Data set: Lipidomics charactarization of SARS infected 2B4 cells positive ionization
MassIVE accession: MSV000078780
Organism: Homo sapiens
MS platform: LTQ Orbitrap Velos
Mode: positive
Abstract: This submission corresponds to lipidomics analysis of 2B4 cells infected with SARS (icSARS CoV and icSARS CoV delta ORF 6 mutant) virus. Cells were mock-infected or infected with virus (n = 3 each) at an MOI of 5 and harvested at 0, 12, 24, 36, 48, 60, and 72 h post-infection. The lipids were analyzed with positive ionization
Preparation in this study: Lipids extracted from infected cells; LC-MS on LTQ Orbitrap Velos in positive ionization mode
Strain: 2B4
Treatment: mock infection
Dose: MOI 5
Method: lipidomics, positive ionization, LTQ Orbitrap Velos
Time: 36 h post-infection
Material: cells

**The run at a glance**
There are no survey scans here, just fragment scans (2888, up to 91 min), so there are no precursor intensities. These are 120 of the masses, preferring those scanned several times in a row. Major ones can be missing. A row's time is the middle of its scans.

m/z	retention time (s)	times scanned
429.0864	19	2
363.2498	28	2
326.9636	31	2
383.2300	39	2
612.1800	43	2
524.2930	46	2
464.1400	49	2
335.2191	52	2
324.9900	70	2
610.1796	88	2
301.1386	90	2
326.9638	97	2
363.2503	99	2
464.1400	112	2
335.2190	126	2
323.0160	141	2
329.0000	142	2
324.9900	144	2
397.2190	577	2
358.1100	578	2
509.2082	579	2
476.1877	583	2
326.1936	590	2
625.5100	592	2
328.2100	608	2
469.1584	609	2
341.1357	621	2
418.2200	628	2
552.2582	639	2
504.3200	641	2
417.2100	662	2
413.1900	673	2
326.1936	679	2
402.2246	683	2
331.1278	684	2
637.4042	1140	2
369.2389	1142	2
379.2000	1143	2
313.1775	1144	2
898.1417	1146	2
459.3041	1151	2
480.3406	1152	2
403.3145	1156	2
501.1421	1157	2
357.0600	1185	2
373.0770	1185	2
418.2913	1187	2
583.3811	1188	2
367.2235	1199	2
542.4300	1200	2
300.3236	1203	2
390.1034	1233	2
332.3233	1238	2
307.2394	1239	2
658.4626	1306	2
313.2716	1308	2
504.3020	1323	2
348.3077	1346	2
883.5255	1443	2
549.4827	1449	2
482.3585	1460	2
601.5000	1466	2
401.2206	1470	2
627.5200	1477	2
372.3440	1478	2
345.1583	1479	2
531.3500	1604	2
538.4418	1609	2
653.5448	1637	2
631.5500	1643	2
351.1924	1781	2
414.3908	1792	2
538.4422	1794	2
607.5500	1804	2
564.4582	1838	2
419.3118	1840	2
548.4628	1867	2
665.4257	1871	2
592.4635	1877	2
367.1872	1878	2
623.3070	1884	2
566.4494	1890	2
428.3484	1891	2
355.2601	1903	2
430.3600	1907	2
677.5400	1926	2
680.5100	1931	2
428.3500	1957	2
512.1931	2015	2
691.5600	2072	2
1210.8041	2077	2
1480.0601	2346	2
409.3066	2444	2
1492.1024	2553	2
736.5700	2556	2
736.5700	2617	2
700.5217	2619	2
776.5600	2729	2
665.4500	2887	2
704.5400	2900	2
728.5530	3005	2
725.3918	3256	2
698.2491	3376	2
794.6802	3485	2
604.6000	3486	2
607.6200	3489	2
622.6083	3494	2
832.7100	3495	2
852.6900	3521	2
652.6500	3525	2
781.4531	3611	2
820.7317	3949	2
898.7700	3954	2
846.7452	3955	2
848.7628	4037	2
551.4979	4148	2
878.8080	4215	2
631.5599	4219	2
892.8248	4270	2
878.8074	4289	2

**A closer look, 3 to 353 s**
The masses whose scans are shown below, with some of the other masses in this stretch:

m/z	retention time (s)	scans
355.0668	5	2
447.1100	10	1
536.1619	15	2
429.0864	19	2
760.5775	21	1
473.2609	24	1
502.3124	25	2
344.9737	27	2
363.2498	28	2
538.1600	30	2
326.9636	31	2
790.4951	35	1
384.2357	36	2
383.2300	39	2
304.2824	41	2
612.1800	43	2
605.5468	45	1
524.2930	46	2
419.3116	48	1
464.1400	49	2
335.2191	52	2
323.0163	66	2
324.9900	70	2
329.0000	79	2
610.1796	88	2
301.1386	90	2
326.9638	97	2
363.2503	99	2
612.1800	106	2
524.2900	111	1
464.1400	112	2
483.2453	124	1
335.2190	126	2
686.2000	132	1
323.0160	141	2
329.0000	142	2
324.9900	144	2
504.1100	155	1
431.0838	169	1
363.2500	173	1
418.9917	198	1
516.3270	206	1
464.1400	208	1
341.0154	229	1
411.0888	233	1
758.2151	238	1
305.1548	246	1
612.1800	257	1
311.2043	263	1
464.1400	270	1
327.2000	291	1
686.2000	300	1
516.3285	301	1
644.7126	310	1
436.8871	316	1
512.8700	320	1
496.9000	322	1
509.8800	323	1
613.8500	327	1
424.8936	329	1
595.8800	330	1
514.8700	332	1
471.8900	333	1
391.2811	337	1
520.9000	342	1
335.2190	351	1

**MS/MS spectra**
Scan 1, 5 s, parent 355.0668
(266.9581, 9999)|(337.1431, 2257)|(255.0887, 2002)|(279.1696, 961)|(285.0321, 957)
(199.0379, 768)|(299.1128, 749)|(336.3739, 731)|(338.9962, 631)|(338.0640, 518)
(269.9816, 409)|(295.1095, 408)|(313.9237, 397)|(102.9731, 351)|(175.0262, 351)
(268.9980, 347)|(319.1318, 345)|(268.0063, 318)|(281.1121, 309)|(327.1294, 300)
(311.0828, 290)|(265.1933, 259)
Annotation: Likely siloxane background ion. This scan alone may not settle the call. Confidence 0.93.

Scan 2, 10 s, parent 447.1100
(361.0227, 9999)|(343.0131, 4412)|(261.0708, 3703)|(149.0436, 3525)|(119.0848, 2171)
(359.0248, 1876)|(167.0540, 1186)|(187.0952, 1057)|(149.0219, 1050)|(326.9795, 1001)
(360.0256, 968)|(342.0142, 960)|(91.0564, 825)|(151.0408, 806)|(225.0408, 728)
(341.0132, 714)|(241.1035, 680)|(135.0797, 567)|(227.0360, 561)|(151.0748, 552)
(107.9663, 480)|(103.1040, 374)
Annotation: Small ions: 151.0748 C9H11O2+, 149.0436 C5H9O5+, 135.0797 C9H11O+, 119.0848 C9H11+.

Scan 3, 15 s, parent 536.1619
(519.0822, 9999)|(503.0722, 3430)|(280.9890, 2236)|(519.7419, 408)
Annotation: Likely siloxane background ion. This scan alone may not settle the call. Confidence 0.93.

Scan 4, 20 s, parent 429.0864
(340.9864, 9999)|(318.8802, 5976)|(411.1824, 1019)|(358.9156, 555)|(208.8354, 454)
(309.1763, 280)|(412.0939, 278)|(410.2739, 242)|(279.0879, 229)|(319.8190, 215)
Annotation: Likely siloxane background ion. This scan alone may not settle the call. Confidence 0.93.

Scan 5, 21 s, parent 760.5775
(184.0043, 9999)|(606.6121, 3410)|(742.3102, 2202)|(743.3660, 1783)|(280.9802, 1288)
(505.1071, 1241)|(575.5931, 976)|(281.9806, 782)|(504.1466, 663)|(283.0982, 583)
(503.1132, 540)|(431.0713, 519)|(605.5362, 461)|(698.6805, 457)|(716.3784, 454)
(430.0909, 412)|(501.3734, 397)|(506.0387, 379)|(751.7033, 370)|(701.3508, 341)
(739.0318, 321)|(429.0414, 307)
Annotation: Composition C42H83NO8P+; not identified further. This scan alone may not settle the call.

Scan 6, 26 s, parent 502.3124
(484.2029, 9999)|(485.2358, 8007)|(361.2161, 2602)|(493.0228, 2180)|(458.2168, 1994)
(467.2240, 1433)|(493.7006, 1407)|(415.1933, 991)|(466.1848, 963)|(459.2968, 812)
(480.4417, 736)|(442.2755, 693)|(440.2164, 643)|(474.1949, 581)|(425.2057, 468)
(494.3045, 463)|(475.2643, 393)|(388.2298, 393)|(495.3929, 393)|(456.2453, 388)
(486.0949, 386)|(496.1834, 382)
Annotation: Best ion formula, uncertain: C29H44NO6+. This scan alone may not settle the call. Some main peaks are unassigned, so the spectrum may be mixed.

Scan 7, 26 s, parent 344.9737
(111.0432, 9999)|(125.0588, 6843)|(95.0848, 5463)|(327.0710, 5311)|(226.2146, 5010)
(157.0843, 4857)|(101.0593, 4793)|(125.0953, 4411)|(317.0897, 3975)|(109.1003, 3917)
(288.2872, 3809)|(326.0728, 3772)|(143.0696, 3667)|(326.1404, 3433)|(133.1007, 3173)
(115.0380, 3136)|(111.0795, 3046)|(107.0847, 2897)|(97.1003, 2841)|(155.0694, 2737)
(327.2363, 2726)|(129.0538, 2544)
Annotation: Small ions: 143.0696 C7H11O3+, 133.1007 C10H13+, 129.0538 C6H9O3+, 125.0953 C8H13O+, 125.0588 C7H9O2+, 115.0380 C5H7O3+, 111.0795 C7H11O+, 111.0432 C6H7O2+, 109.1003 C8H13+, 107.0847 C8H11+, 101.0593 C5H9O2+, 97.1003 C7H13+, 95.0848 C7H11+.

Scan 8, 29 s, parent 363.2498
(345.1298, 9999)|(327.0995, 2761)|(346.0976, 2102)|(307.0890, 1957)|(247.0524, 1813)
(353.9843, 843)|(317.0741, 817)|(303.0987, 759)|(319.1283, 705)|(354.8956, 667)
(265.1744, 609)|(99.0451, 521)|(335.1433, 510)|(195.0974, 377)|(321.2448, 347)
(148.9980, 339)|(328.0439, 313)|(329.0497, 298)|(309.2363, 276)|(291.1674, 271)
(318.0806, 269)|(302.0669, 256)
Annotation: Best ion formula, uncertain: C22H35O4+. Some main peaks are unassigned, so the spectrum may be mixed.

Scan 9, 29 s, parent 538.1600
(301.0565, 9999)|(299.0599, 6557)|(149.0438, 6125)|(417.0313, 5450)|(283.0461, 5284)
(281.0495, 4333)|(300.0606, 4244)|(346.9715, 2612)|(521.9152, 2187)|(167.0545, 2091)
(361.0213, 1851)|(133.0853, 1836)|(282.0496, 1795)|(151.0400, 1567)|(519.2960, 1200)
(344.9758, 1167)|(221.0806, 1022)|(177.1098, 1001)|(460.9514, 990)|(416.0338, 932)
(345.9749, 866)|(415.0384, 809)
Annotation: Small ions: 149.0438 C5H9O5+, 133.0853 C6H13O3+.

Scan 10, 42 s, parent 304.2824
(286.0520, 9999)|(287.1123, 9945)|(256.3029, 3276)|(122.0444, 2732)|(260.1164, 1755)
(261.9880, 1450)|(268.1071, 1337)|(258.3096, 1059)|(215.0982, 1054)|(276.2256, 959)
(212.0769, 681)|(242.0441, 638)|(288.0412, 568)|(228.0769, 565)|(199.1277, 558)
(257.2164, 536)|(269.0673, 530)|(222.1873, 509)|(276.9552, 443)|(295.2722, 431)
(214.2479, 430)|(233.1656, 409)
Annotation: Composition C17H38NO3+; not identified further. This scan alone may not settle the call. Some main peaks are unassigned, so the spectrum may be mixed.

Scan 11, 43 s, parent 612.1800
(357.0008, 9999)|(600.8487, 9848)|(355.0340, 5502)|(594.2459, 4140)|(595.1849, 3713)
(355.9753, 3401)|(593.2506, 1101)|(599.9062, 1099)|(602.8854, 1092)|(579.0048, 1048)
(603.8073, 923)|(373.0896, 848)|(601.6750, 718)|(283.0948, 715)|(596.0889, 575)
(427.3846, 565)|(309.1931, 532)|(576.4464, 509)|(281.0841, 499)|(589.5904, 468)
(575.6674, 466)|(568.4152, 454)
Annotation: Likely siloxane background ion. This scan alone may not settle the call. Confidence 0.93.

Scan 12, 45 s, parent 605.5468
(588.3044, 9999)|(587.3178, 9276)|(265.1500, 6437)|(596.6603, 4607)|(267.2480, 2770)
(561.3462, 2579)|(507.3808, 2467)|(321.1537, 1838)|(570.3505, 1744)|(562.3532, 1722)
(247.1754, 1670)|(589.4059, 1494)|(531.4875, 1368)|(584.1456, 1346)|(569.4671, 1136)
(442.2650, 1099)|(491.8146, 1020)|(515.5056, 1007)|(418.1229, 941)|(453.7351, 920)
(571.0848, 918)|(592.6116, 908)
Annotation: Best ion formula, uncertain: C39H73O4+. This scan alone may not settle the call. Some main peaks are unassigned, so the spectrum may be mixed.

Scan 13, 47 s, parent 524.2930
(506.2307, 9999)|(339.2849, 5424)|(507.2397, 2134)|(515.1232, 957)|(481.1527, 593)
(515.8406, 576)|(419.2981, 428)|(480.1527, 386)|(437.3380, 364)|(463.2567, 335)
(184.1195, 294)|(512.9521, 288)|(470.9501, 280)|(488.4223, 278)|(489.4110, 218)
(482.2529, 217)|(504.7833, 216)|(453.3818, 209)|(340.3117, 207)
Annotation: Best ion formula, uncertain: C24H47NO9P+. Some main peaks are unassigned, so the spectrum may be mixed.

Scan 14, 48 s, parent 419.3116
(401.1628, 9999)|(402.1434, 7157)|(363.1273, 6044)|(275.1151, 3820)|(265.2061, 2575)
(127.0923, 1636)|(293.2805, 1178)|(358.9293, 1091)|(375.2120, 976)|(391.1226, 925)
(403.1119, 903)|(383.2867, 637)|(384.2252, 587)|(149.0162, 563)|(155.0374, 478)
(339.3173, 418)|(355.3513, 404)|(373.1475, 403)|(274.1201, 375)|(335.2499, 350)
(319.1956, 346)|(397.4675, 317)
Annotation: Best ion formula, uncertain: C26H43O4+. This scan alone may not settle the call. Some main peaks are unassigned, so the spectrum may be mixed.

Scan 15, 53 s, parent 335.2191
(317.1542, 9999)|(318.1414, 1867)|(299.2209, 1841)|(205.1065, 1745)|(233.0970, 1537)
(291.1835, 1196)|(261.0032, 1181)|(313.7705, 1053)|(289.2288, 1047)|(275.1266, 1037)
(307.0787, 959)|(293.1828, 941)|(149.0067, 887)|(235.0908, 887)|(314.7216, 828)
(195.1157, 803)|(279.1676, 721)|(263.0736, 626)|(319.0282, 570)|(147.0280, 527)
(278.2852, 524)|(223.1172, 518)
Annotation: Composition C20H31O4+; not identified further. This scan alone may not settle the call. Some main peaks are unassigned, so the spectrum may be mixed.

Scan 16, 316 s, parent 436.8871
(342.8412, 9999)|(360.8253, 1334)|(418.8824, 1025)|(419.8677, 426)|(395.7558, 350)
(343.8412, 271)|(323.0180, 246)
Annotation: Likely inorganic or metal-containing ion. Confidence 0.65.

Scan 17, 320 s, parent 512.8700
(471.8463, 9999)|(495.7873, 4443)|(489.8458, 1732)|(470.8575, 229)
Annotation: Likely inorganic or metal-containing ion. Confidence 0.65.

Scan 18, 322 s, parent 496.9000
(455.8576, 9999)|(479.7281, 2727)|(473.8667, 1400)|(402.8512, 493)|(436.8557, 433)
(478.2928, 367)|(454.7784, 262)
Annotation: Likely inorganic or metal-containing ion. Confidence 0.80.

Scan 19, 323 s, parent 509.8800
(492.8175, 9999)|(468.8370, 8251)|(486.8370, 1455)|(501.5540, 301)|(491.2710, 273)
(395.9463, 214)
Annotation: Likely inorganic or metal-containing ion. Confidence 0.80.

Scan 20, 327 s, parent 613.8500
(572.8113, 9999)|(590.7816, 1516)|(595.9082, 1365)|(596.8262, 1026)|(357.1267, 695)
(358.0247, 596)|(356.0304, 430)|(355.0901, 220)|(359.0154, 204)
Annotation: Likely inorganic or metal-containing ion. This scan alone may not settle the call. Confidence 0.77.

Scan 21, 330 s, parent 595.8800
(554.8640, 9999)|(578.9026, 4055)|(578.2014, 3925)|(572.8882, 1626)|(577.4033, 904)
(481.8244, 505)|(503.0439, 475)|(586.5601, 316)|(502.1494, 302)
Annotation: Likely inorganic or metal-containing ion. This scan alone may not settle the call. Confidence 0.78.

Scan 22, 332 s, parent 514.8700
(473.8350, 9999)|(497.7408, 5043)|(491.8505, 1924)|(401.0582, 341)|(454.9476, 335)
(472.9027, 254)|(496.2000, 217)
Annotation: Likely inorganic or metal-containing ion. Confidence 0.80.

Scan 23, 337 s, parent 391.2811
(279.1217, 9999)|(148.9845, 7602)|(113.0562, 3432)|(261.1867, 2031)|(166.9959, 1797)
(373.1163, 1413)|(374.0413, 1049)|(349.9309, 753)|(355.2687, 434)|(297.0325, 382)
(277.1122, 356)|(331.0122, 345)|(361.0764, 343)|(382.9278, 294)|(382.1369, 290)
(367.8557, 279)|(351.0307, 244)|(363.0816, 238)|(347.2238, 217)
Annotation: Best ion formula, uncertain: C24H39O4+. This scan alone may not settle the call. Some main peaks are unassigned, so the spectrum may be mixed.

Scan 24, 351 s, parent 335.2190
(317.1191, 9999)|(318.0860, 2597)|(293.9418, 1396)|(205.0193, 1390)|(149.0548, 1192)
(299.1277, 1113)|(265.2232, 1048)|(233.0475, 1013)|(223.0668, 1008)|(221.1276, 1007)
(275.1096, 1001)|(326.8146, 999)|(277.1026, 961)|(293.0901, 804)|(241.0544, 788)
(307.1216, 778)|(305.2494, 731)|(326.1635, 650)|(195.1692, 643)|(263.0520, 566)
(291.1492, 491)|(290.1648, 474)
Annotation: Best ion formula, uncertain: C20H31O4+. Some main peaks are unassigned, so the spectrum may be mixed.

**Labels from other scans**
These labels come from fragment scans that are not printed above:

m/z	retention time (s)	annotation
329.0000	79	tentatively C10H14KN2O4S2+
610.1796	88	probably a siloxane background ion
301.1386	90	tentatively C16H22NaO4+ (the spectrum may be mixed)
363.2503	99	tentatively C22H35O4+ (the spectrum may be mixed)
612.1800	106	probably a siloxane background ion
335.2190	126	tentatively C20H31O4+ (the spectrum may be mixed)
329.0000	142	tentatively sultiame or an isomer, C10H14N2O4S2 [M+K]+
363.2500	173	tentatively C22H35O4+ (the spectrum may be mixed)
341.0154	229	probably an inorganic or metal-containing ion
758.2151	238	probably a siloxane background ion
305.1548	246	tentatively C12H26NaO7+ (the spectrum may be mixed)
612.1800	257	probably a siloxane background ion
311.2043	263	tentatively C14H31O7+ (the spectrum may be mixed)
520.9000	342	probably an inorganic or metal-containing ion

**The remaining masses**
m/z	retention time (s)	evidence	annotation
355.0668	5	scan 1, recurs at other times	probably a siloxane background ion (perhaps background, or a peak's tail)
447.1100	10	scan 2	not assigned
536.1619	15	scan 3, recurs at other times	probably a siloxane background ion (perhaps background, or a peak's tail)
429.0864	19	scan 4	probably a siloxane background ion
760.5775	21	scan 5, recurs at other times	probably C42H83NO8P+ (perhaps background, or a peak's tail)
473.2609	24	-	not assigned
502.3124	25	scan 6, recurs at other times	tentatively C29H44NO6+ (the spectrum may be mixed) (perhaps background, or a peak's tail)
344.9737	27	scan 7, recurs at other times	not assigned (perhaps background, or a peak's tail)
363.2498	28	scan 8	tentatively C22H35O4+ (the spectrum may be mixed)
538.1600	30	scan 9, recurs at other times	not assigned (perhaps background, or a peak's tail)
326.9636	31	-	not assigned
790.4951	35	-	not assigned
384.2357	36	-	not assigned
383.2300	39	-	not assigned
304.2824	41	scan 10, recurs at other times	probably C17H38NO3+ (the spectrum may be mixed) (perhaps background, or a peak's tail)
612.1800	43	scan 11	probably a siloxane background ion
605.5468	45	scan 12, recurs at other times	tentatively C39H73O4+ (the spectrum may be mixed) (perhaps background, or a peak's tail)
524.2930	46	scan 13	tentatively C24H47NO9P+ (the spectrum may be mixed)
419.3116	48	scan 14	tentatively C26H43O4+ (the spectrum may be mixed)
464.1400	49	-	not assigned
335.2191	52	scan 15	probably C20H31O4+ (the spectrum may be mixed)
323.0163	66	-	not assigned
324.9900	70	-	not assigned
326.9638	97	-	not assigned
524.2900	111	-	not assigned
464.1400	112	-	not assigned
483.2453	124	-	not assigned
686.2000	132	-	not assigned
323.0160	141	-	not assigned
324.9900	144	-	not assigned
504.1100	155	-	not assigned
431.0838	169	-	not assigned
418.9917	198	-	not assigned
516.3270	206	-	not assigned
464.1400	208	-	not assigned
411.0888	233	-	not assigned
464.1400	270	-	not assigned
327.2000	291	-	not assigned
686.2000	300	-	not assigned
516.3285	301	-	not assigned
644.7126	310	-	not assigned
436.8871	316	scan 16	probably an inorganic or metal-containing ion
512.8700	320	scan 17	probably an inorganic or metal-containing ion
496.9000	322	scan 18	probably an inorganic or metal-containing ion
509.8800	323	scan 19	probably an inorganic or metal-containing ion
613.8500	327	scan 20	probably an inorganic or metal-containing ion
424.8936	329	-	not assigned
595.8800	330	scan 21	probably an inorganic or metal-containing ion
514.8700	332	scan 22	probably an inorganic or metal-containing ion
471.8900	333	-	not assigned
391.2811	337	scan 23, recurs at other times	tentatively C24H39O4+ (the spectrum may be mixed) (perhaps background, or a peak's tail)
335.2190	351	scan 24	tentatively C20H31O4+ (the spectrum may be mixed)